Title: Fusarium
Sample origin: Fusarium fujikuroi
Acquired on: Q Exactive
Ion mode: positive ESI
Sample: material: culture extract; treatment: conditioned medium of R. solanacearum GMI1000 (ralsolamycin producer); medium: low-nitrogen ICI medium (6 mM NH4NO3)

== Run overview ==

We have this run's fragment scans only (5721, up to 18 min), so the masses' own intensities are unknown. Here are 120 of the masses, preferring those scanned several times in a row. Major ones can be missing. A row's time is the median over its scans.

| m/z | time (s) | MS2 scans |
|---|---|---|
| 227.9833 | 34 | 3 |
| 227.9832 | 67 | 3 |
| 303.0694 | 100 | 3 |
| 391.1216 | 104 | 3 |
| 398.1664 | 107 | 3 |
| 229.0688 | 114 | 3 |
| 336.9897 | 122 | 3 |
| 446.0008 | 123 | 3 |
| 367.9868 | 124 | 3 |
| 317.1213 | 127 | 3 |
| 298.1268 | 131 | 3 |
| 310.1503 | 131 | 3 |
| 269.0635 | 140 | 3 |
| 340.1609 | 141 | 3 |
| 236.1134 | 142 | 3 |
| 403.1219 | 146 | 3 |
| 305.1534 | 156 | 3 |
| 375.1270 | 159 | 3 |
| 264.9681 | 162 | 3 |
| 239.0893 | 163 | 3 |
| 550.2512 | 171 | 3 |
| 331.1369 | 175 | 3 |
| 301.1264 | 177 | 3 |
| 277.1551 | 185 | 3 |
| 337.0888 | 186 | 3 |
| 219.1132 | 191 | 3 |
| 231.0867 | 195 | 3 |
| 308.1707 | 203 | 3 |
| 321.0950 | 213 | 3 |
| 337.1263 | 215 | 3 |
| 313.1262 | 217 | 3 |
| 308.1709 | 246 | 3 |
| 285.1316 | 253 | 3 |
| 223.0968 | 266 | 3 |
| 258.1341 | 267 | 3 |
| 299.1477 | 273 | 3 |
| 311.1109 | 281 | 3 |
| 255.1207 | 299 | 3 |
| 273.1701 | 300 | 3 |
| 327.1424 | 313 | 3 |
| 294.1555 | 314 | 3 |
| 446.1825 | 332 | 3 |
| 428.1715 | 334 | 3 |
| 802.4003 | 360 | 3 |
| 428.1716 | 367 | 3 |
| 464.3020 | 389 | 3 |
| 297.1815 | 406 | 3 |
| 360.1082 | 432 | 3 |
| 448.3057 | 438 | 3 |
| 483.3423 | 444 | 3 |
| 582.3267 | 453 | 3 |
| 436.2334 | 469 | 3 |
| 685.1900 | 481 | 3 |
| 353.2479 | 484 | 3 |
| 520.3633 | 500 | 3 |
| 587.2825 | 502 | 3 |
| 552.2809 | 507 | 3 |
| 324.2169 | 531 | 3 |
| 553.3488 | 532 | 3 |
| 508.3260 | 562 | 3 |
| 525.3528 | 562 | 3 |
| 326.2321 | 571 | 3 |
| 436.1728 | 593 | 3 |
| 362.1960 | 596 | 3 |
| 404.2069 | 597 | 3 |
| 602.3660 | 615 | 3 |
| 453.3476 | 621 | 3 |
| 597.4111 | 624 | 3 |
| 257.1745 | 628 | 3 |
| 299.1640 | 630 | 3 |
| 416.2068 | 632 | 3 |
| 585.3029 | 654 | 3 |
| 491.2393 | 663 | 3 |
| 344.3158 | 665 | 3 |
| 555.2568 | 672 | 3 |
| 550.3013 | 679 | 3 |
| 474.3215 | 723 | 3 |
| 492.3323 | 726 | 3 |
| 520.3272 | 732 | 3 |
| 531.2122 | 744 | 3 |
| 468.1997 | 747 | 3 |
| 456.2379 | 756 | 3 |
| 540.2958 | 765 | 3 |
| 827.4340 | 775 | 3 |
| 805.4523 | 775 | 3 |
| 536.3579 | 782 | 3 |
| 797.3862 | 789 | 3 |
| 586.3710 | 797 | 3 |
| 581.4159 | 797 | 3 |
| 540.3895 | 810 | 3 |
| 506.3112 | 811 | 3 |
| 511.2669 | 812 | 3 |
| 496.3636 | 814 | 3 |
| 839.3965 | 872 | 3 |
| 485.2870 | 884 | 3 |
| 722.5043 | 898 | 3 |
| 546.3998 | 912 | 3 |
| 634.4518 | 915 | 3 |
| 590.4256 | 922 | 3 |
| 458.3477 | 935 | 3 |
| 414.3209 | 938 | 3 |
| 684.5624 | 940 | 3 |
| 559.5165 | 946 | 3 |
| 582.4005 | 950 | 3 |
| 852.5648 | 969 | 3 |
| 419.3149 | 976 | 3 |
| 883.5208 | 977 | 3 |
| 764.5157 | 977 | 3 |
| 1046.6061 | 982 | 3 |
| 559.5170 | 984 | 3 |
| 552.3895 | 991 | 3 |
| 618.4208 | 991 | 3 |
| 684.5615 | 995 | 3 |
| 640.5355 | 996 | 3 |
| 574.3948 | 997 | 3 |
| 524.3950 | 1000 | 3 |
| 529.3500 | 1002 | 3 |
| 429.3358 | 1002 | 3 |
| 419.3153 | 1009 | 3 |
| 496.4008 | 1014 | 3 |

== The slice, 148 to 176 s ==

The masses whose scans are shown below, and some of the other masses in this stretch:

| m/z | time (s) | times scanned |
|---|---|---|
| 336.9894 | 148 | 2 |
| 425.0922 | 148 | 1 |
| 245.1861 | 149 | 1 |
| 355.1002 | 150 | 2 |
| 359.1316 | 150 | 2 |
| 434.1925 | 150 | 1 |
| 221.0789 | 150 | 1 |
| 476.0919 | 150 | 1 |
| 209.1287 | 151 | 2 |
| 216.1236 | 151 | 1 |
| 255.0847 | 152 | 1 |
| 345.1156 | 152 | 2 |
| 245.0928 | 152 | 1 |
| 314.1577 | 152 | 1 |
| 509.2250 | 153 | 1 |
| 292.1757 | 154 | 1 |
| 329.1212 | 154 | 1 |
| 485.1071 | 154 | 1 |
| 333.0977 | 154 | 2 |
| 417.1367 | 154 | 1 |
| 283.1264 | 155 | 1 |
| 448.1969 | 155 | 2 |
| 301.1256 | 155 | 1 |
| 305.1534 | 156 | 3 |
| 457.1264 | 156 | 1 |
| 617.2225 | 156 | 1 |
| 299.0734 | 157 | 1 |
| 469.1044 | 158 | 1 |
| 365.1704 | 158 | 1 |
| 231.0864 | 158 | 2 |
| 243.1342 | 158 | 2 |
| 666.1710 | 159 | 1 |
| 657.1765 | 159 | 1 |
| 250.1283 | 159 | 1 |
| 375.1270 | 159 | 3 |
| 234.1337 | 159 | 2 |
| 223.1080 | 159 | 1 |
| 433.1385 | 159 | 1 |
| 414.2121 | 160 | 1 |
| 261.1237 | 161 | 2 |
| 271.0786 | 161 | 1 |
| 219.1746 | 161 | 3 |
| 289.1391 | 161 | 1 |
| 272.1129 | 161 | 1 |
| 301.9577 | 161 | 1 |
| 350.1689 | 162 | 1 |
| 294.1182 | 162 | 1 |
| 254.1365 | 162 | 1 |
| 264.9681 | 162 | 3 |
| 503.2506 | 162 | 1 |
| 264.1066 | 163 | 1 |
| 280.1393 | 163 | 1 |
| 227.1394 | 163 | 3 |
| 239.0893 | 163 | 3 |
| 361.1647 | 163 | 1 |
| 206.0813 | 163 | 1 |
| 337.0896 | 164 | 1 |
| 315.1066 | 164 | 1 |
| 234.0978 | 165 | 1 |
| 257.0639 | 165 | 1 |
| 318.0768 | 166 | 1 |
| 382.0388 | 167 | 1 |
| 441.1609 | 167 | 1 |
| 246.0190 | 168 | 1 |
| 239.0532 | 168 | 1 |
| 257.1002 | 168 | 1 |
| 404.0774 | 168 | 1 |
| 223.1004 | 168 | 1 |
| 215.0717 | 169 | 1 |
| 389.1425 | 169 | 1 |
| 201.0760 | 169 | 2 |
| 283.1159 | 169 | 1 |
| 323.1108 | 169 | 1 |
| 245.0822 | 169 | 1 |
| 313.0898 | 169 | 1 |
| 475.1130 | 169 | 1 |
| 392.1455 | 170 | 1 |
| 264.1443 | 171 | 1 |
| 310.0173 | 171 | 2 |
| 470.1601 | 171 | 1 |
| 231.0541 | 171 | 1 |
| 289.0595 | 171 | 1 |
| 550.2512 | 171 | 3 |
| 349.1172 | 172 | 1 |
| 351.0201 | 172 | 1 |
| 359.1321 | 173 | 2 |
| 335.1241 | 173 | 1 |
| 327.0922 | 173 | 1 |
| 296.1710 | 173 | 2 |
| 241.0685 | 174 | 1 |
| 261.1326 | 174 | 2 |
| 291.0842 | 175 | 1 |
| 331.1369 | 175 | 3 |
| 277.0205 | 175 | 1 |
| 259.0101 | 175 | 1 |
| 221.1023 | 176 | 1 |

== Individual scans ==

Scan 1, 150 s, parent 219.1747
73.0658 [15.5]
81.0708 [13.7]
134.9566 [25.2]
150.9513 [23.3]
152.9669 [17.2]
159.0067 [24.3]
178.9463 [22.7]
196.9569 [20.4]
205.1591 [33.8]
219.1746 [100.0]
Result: Ion formula probably C15H23O+. A better scan would help confirm this.

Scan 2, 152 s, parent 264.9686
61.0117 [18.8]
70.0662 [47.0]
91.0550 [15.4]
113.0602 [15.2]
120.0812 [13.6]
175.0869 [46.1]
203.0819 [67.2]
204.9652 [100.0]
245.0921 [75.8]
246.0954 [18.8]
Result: No confident match or formula.

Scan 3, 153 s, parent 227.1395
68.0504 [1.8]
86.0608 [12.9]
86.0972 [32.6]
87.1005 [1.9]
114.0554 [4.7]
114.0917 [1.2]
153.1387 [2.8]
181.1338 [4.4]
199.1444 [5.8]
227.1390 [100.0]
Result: The ion is C11H19N2O3+. Class: Carboxylic acids and derivatives.
Assigned peaks: 227.1390 C11H19N2O3+ precursor; 199.1444 C10H19N2O2+; 181.1338 C10H17N2O+; 153.1387 C9H17N2+; 114.0554 C5H8NO2+; 86.0972 C5H12N+; 86.0608 C4H8NO+; 68.0504 C4H6N+

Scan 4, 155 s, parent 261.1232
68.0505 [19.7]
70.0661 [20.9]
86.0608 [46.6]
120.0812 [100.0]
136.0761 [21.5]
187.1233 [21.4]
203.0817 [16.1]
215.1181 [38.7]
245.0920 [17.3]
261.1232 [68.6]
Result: The ion is C14H17N2O3+.
Assigned peaks: 261.1232 C14H17N2O3+ precursor; 245.0920 C13H13N2O3+; 215.1181 C13H15N2O+; 203.0817 C11H11N2O2+; 187.1233 C12H15N2+; 136.0761 C8H10NO+; 120.0812 C8H10N+; 86.0608 C4H8NO+; 70.0661 C4H8N+; 68.0505 C4H6N+

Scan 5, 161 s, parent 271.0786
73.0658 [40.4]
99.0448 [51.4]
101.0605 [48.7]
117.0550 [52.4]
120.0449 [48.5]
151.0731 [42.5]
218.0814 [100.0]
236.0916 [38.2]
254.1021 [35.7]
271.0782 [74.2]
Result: Fragments with one fitting formula: 117.0550 C5H9O3+, 101.0605 C5H9O2+, 99.0448 C5H7O2+.

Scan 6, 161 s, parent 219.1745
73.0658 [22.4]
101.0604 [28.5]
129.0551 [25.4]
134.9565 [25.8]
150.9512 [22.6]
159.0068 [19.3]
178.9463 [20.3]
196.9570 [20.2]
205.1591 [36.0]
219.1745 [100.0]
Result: Not annotated.

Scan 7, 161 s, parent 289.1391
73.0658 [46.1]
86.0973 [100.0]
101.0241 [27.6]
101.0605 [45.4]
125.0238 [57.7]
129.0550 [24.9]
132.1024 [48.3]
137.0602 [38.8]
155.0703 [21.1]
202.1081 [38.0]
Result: Ion formula probably C12H21N2O6+.
Assigned peaks: 202.1081 C9H16NO4+; 155.0703 C8H11O3+; 137.0602 C8H9O2+; 132.1024 C6H14NO2+; 129.0550 C6H9O3+; 125.0238 C6H5O3+; 101.0605 C5H9O2+; 101.0241 C4H5O3+; 86.0973 C5H12N+; 73.0658 C4H9O+

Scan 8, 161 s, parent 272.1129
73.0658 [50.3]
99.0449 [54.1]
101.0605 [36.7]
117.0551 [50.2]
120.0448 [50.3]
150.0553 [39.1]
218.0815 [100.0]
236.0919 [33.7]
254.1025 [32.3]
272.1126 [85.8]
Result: The ion is C12H18NO6+.
Assigned peaks: 272.1126 C12H18NO6+ precursor; 254.1025 C12H16NO5+; 236.0919 C12H14NO4+; 218.0815 C12H12NO3+; 150.0553 C8H8NO2+; 120.0448 C7H6NO+; 117.0551 C5H9O3+; 101.0605 C5H9O2+; 99.0449 C5H7O2+; 73.0658 C4H9O+

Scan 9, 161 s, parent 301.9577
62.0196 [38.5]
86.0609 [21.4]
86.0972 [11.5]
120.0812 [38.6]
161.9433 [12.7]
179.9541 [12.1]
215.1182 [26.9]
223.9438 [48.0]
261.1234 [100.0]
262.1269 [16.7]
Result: Fragments with one fitting formula: 86.0972 C5H12N+, 86.0609 C4H8NO+.

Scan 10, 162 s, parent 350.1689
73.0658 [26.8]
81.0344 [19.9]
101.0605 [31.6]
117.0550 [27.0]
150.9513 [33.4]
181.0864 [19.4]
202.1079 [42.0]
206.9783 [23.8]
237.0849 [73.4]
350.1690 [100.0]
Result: Fragments with one fitting formula: 117.0550 C5H9O3+, 101.0605 C5H9O2+, 81.0344 C5H5O+.

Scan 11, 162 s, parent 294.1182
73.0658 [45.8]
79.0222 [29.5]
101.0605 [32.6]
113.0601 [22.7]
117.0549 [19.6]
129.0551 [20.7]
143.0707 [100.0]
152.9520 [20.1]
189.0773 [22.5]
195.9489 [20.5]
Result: Likely formula C11H16O8 ([M+NH4]+, ion C11H20NO8+).
Assigned peaks: 143.0707 C7H11O3+; 129.0551 C6H9O3+; 117.0549 C5H9O3+; 113.0601 C6H9O2+; 101.0605 C5H9O2+; 73.0658 C4H9O+

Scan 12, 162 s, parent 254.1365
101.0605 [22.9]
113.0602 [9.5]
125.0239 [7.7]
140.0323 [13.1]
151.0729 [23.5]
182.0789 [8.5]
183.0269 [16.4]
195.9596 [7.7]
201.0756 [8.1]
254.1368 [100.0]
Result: Fragments with one fitting formula: 113.0602 C6H9O2+, 101.0605 C5H9O2+.

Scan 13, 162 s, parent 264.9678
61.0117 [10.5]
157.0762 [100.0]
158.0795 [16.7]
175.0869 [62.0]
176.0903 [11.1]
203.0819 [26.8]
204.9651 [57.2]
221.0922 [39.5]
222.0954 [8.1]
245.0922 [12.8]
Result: Unassigned.

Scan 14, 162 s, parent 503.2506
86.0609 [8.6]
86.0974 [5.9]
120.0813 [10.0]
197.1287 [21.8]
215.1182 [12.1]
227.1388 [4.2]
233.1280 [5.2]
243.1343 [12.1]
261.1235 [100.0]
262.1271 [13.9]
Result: Fragments with one fitting formula: 120.0813 C8H10N+, 86.0974 C5H12N+, 86.0609 C4H8NO+.

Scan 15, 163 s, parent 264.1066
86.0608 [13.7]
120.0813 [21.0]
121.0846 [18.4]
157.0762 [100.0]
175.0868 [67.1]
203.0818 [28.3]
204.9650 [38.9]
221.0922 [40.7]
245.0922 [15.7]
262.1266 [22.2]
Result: Ion formula probably C10H18NO7+. A better scan would help confirm this. Much of the strong signal is not assigned to this ion.

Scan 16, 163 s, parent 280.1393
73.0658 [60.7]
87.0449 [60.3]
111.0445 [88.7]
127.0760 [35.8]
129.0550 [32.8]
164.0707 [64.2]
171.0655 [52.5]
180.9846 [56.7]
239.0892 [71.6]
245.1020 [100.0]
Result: Ion formula probably C11H22NO7+. A better scan would help confirm this.
Assigned peaks: 245.1020 C11H17O6+; 171.0655 C8H11O4+; 164.0707 C9H10NO2+; 129.0550 C6H9O3+; 127.0760 C7H11O2+; 111.0445 C6H7O2+; 87.0449 C4H7O2+; 73.0658 C4H9O+

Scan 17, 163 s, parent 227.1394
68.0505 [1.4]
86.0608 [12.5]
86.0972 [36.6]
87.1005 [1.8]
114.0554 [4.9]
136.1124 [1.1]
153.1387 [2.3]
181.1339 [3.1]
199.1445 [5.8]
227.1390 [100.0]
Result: The ion is C11H19N2O3+.
Assigned peaks: 227.1390 C11H19N2O3+ precursor; 199.1445 C10H19N2O2+; 181.1339 C10H17N2O+; 153.1387 C9H17N2+; 114.0554 C5H8NO2+; 86.0972 C5H12N+; 86.0608 C4H8NO+

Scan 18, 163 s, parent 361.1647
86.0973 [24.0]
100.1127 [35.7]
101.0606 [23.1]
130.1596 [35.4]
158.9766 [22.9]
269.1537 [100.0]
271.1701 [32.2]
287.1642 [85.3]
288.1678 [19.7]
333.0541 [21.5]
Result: Precursor loses C2H2O3 to 287.1642. Fragments with one fitting formula: 130.1596 C8H20N+, 101.0606 C5H9O2+, 100.1127 C6H14N+, 86.0973 C5H12N+. Possible markers: 86.0973 (leucine or isoleucine immonium).

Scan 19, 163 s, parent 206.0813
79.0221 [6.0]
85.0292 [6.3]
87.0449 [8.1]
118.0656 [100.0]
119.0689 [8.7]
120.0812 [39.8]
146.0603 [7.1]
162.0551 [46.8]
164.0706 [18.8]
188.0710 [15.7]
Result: Likely formula C11H11NO3 ([M+H]+, ion C11H12NO3+).
Assigned peaks: 188.0710 C11H10NO2+; 164.0706 C9H10NO2+; 162.0551 C9H8NO2+; 146.0603 C9H8NO+; 120.0812 C8H10N+; 118.0656 C8H8N+; 87.0449 C4H7O2+; 85.0292 C4H5O2+

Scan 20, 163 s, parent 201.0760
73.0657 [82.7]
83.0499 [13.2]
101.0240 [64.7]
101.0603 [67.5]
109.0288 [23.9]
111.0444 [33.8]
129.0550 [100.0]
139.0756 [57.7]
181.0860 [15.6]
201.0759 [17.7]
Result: Ion formula probably C9H13O5+.
Assigned peaks: 201.0759 C9H13O5+ precursor; 139.0756 C8H11O2+; 129.0550 C6H9O3+; 111.0444 C6H7O2+; 109.0288 C6H5O2+; 101.0603 C5H9O2+; 101.0240 C4H5O3+; 83.0499 C5H7O+; 73.0657 C4H9O+

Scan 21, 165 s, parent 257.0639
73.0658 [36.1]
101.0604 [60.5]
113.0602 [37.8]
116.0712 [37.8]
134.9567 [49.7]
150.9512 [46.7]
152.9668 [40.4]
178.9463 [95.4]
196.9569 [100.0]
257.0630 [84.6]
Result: Fragments with one fitting formula: 113.0602 C6H9O2+, 101.0604 C5H9O2+.

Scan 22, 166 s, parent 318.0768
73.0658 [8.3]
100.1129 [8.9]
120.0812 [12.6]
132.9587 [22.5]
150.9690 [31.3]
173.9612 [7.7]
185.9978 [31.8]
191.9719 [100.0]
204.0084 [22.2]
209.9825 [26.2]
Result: Fragments with one fitting formula: 120.0812 C8H10N+, 100.1129 C6H14N+, 73.0658 C4H9O+.

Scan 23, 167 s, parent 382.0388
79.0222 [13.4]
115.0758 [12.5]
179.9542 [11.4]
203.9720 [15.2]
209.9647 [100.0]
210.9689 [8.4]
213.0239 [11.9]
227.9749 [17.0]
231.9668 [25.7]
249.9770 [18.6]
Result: Fragments with one fitting formula: 115.0758 C6H11O2+.

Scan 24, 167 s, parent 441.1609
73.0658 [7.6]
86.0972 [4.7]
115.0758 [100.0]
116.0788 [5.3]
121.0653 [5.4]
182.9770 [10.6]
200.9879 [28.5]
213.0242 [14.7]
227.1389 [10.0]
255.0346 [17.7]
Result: Fragments with one fitting formula: 121.0653 C8H9O+, 115.0758 C6H11O2+.

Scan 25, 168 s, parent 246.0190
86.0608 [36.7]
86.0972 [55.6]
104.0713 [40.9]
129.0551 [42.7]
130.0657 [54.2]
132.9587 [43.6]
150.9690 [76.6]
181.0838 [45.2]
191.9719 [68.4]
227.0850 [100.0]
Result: Fragments with one fitting formula: 86.0608 C4H8NO+.

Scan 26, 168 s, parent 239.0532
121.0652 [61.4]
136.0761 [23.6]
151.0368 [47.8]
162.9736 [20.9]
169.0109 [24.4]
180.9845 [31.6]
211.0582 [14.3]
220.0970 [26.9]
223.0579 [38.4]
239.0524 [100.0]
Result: Precursor loses CO to 211.0582.

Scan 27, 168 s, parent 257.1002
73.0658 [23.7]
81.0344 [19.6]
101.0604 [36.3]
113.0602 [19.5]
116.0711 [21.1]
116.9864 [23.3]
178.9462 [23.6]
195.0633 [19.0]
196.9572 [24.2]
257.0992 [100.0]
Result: Fragments with one fitting formula: 116.0711 C5H10NO2+, 113.0602 C6H9O2+, 101.0604 C5H9O2+, 81.0344 C5H5O+, 73.0658 C4H9O+.

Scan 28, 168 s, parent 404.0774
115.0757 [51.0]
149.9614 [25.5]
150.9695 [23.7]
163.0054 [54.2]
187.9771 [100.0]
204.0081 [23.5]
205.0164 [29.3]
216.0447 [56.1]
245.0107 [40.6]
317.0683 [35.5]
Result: Probably not a sample metabolite as such: iron adduct ion, FeC16H23NO6Na+.

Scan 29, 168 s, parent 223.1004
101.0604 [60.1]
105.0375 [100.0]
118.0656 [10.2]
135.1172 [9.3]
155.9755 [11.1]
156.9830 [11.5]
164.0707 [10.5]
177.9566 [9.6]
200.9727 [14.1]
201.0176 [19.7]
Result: Fragments with one fitting formula: 135.1172 C10H15+, 118.0656 C8H8N+, 101.0604 C5H9O2+. Candidate ion formulas, none certain: C9H19O4S+ 0.16.

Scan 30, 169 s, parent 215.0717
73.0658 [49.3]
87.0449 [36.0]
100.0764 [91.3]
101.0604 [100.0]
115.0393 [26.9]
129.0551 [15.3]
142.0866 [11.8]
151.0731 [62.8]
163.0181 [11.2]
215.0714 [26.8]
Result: Fragments with one fitting formula: 142.0866 C7H12NO2+, 100.0764 C5H10NO+, 73.0658 C4H9O+.

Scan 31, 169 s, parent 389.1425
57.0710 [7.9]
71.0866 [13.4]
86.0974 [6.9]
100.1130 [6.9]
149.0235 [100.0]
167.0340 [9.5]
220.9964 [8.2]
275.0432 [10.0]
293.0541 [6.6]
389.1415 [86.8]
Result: Fragments with one fitting formula: 100.1130 C6H14N+, 86.0974 C5H12N+.

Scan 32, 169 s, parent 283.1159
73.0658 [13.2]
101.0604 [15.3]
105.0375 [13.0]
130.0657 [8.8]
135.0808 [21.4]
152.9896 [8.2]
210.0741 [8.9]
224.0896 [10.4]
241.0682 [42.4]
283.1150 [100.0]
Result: Fragments with one fitting formula: 130.0657 C9H8N+, 101.0604 C5H9O2+. Possible markers: 130.0657 (indole methylene).

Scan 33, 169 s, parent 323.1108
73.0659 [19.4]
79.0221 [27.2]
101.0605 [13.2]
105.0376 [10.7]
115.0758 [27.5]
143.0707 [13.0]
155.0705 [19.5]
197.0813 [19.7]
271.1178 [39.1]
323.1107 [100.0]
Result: Fragments with one fitting formula: 143.0707 C7H11O3+, 115.0758 C6H11O2+, 101.0605 C5H9O2+.

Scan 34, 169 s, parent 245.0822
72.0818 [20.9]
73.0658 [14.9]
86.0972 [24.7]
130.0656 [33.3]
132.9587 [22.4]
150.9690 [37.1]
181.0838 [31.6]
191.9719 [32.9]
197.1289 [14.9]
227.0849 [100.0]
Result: Fragments with one fitting formula: 86.0972 C5H12N+, 73.0658 C4H9O+, 72.0818 C4H10N+. Possible markers: 86.0972 (leucine or isoleucine immonium).

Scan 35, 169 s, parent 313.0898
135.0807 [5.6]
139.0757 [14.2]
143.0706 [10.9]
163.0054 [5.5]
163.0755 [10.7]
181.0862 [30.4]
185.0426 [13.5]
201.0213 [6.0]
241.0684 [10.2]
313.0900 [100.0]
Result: Ion formula probably C12H18NaO8+. This ion alone may not settle the call.
Assigned peaks: 313.0900 C12H18NaO8+ precursor; 241.0684 C9H14NaO6+; 185.0426 C6H10NaO5+; 181.0862 C10H13O3+; 163.0755 C10H11O2+; 143.0706 C7H11O3+; 139.0757 C8H11O2+; 135.0807 C9H11O+

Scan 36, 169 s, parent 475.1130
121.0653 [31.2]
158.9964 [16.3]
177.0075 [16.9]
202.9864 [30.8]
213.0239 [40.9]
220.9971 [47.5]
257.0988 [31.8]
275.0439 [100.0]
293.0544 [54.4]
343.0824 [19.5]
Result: Probably not a sample metabolite as such: iron adduct ion, FeC16H27N4O9+.

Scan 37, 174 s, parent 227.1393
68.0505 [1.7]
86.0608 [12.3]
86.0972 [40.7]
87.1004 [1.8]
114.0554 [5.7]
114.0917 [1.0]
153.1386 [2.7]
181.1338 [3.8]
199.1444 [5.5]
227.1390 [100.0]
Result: The ion is C11H19N2O3+. Class: Carboxylic acids and derivatives.
Assigned peaks: 227.1390 C11H19N2O3+ precursor; 199.1444 C10H19N2O2+; 181.1338 C10H17N2O+; 153.1386 C9H17N2+; 114.0554 C5H8NO2+; 86.0972 C5H12N+; 86.0608 C4H8NO+; 68.0505 C4H6N+

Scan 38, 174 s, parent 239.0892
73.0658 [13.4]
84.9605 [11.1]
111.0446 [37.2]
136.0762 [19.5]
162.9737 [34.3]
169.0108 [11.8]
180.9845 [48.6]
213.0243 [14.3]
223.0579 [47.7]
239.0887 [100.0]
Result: Fragments with one fitting formula: 136.0762 C8H10NO+, 111.0446 C6H7O2+. Possible markers: 136.0762 (tyrosine immonium).

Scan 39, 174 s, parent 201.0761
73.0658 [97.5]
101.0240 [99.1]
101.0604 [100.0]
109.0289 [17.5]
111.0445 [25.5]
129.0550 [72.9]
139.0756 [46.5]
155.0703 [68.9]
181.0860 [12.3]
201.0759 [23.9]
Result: Ion formula probably C9H13O5+.
Assigned peaks: 201.0759 C9H13O5+ precursor; 155.0703 C8H11O3+; 139.0756 C8H11O2+; 129.0550 C6H9O3+; 111.0445 C6H7O2+; 109.0289 C6H5O2+; 101.0604 C5H9O2+; 101.0240 C4H5O3+; 73.0658 C4H9O+

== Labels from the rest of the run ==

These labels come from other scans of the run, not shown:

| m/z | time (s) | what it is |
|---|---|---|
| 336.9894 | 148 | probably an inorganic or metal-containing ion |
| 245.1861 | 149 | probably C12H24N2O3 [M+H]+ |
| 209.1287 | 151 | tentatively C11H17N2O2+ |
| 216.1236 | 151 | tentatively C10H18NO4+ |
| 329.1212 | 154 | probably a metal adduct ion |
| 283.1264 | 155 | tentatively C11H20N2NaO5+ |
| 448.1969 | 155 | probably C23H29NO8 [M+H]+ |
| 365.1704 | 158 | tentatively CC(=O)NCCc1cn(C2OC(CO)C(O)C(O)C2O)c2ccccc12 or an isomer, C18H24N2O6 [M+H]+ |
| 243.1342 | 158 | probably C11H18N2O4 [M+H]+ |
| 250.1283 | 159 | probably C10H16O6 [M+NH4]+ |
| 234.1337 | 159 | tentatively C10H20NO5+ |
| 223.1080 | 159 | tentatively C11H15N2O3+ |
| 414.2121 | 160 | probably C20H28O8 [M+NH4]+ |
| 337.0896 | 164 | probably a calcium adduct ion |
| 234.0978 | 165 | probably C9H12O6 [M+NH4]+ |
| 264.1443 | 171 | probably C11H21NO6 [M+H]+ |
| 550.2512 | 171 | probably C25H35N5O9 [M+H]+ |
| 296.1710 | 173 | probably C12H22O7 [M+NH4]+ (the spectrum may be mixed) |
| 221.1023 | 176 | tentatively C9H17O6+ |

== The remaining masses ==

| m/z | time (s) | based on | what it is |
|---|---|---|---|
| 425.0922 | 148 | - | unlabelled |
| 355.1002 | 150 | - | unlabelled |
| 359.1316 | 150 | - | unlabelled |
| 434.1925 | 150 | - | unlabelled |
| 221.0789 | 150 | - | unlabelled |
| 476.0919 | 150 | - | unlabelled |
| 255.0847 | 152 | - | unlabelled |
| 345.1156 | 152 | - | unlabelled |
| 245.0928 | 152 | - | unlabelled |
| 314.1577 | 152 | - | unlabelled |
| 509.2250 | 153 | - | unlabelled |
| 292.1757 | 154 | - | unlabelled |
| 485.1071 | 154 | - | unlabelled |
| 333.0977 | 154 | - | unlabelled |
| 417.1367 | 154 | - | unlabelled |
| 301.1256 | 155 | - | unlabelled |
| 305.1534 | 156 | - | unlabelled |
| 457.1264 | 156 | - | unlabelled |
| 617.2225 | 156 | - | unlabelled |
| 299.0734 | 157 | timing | probably [M+Na]+ of the molecule that gives 294.1182 (C11H16O8) |
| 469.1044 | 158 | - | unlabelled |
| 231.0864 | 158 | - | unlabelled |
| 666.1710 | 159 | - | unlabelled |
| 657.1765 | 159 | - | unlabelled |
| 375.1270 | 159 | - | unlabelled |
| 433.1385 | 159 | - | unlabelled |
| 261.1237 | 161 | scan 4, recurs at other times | C14H17N2O3+ (perhaps background, or a peak's tail) |
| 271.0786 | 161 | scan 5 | unlabelled |
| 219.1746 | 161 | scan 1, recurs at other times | tentatively C15H23O+ (perhaps background, or a peak's tail) |
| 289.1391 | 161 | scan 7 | tentatively C12H21N2O6+ |
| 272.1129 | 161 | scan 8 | C12H18NO6+ |
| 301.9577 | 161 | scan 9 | unlabelled |
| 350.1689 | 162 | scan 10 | unlabelled |
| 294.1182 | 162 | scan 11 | probably C11H16O8 [M+NH4]+ |
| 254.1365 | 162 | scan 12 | unlabelled |
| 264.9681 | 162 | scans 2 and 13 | unlabelled |
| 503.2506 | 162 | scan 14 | unlabelled |
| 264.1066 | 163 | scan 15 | tentatively C10H18NO7+ (the spectrum may be mixed) |
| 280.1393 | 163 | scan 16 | tentatively C11H22NO7+ |
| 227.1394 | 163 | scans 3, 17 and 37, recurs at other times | C11H19N2O3+ (perhaps background, or a peak's tail) |
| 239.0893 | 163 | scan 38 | unlabelled |
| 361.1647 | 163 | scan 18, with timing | probably [M+H-2H2O]+ of the molecule that gives 414.2121 (C20H28O8) |
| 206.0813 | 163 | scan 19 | probably C11H11NO3 [M+H]+ |
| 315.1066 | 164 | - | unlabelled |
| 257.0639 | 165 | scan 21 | unlabelled |
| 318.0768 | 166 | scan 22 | unlabelled |
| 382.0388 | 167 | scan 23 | unlabelled |
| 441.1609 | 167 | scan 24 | unlabelled |
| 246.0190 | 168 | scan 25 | unlabelled |
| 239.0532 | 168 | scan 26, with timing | probably [M+Na]+ of the molecule that gives 234.0978 (C9H12O6) |
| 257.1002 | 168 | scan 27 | unlabelled |
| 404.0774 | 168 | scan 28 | probably an iron adduct ion |
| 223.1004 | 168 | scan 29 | unlabelled |
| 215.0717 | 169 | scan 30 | unlabelled |
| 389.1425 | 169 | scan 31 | unlabelled |
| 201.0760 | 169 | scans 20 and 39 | tentatively C9H13O5+ |
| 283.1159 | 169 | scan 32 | unlabelled |
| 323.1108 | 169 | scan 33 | unlabelled |
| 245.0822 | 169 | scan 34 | unlabelled |
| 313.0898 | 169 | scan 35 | tentatively C12H18NaO8+ |
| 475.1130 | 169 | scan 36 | probably an iron adduct ion |
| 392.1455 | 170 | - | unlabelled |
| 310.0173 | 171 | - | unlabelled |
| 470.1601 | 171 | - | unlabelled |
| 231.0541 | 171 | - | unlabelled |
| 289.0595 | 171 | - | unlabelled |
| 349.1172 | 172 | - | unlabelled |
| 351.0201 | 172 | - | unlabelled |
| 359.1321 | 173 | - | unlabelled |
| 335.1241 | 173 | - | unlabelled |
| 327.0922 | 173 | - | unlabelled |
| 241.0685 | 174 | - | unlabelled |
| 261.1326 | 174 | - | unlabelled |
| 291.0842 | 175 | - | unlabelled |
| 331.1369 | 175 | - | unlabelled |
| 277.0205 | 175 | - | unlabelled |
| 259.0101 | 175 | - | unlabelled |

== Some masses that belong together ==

- At 160 s, 2 masses probably come from one molecule, C20H28O8: 414.2121 [M+NH4]+ and 361.1647 [M+H-2H2O]+.
- At 162 s, 2 masses probably come from one molecule, C11H16O8: 294.1182 [M+NH4]+ and 299.0734 [M+Na]+.
- At 165 s, 2 masses probably come from one molecule, C9H12O6: 234.0978 [M+NH4]+ and 239.0532 [M+Na]+.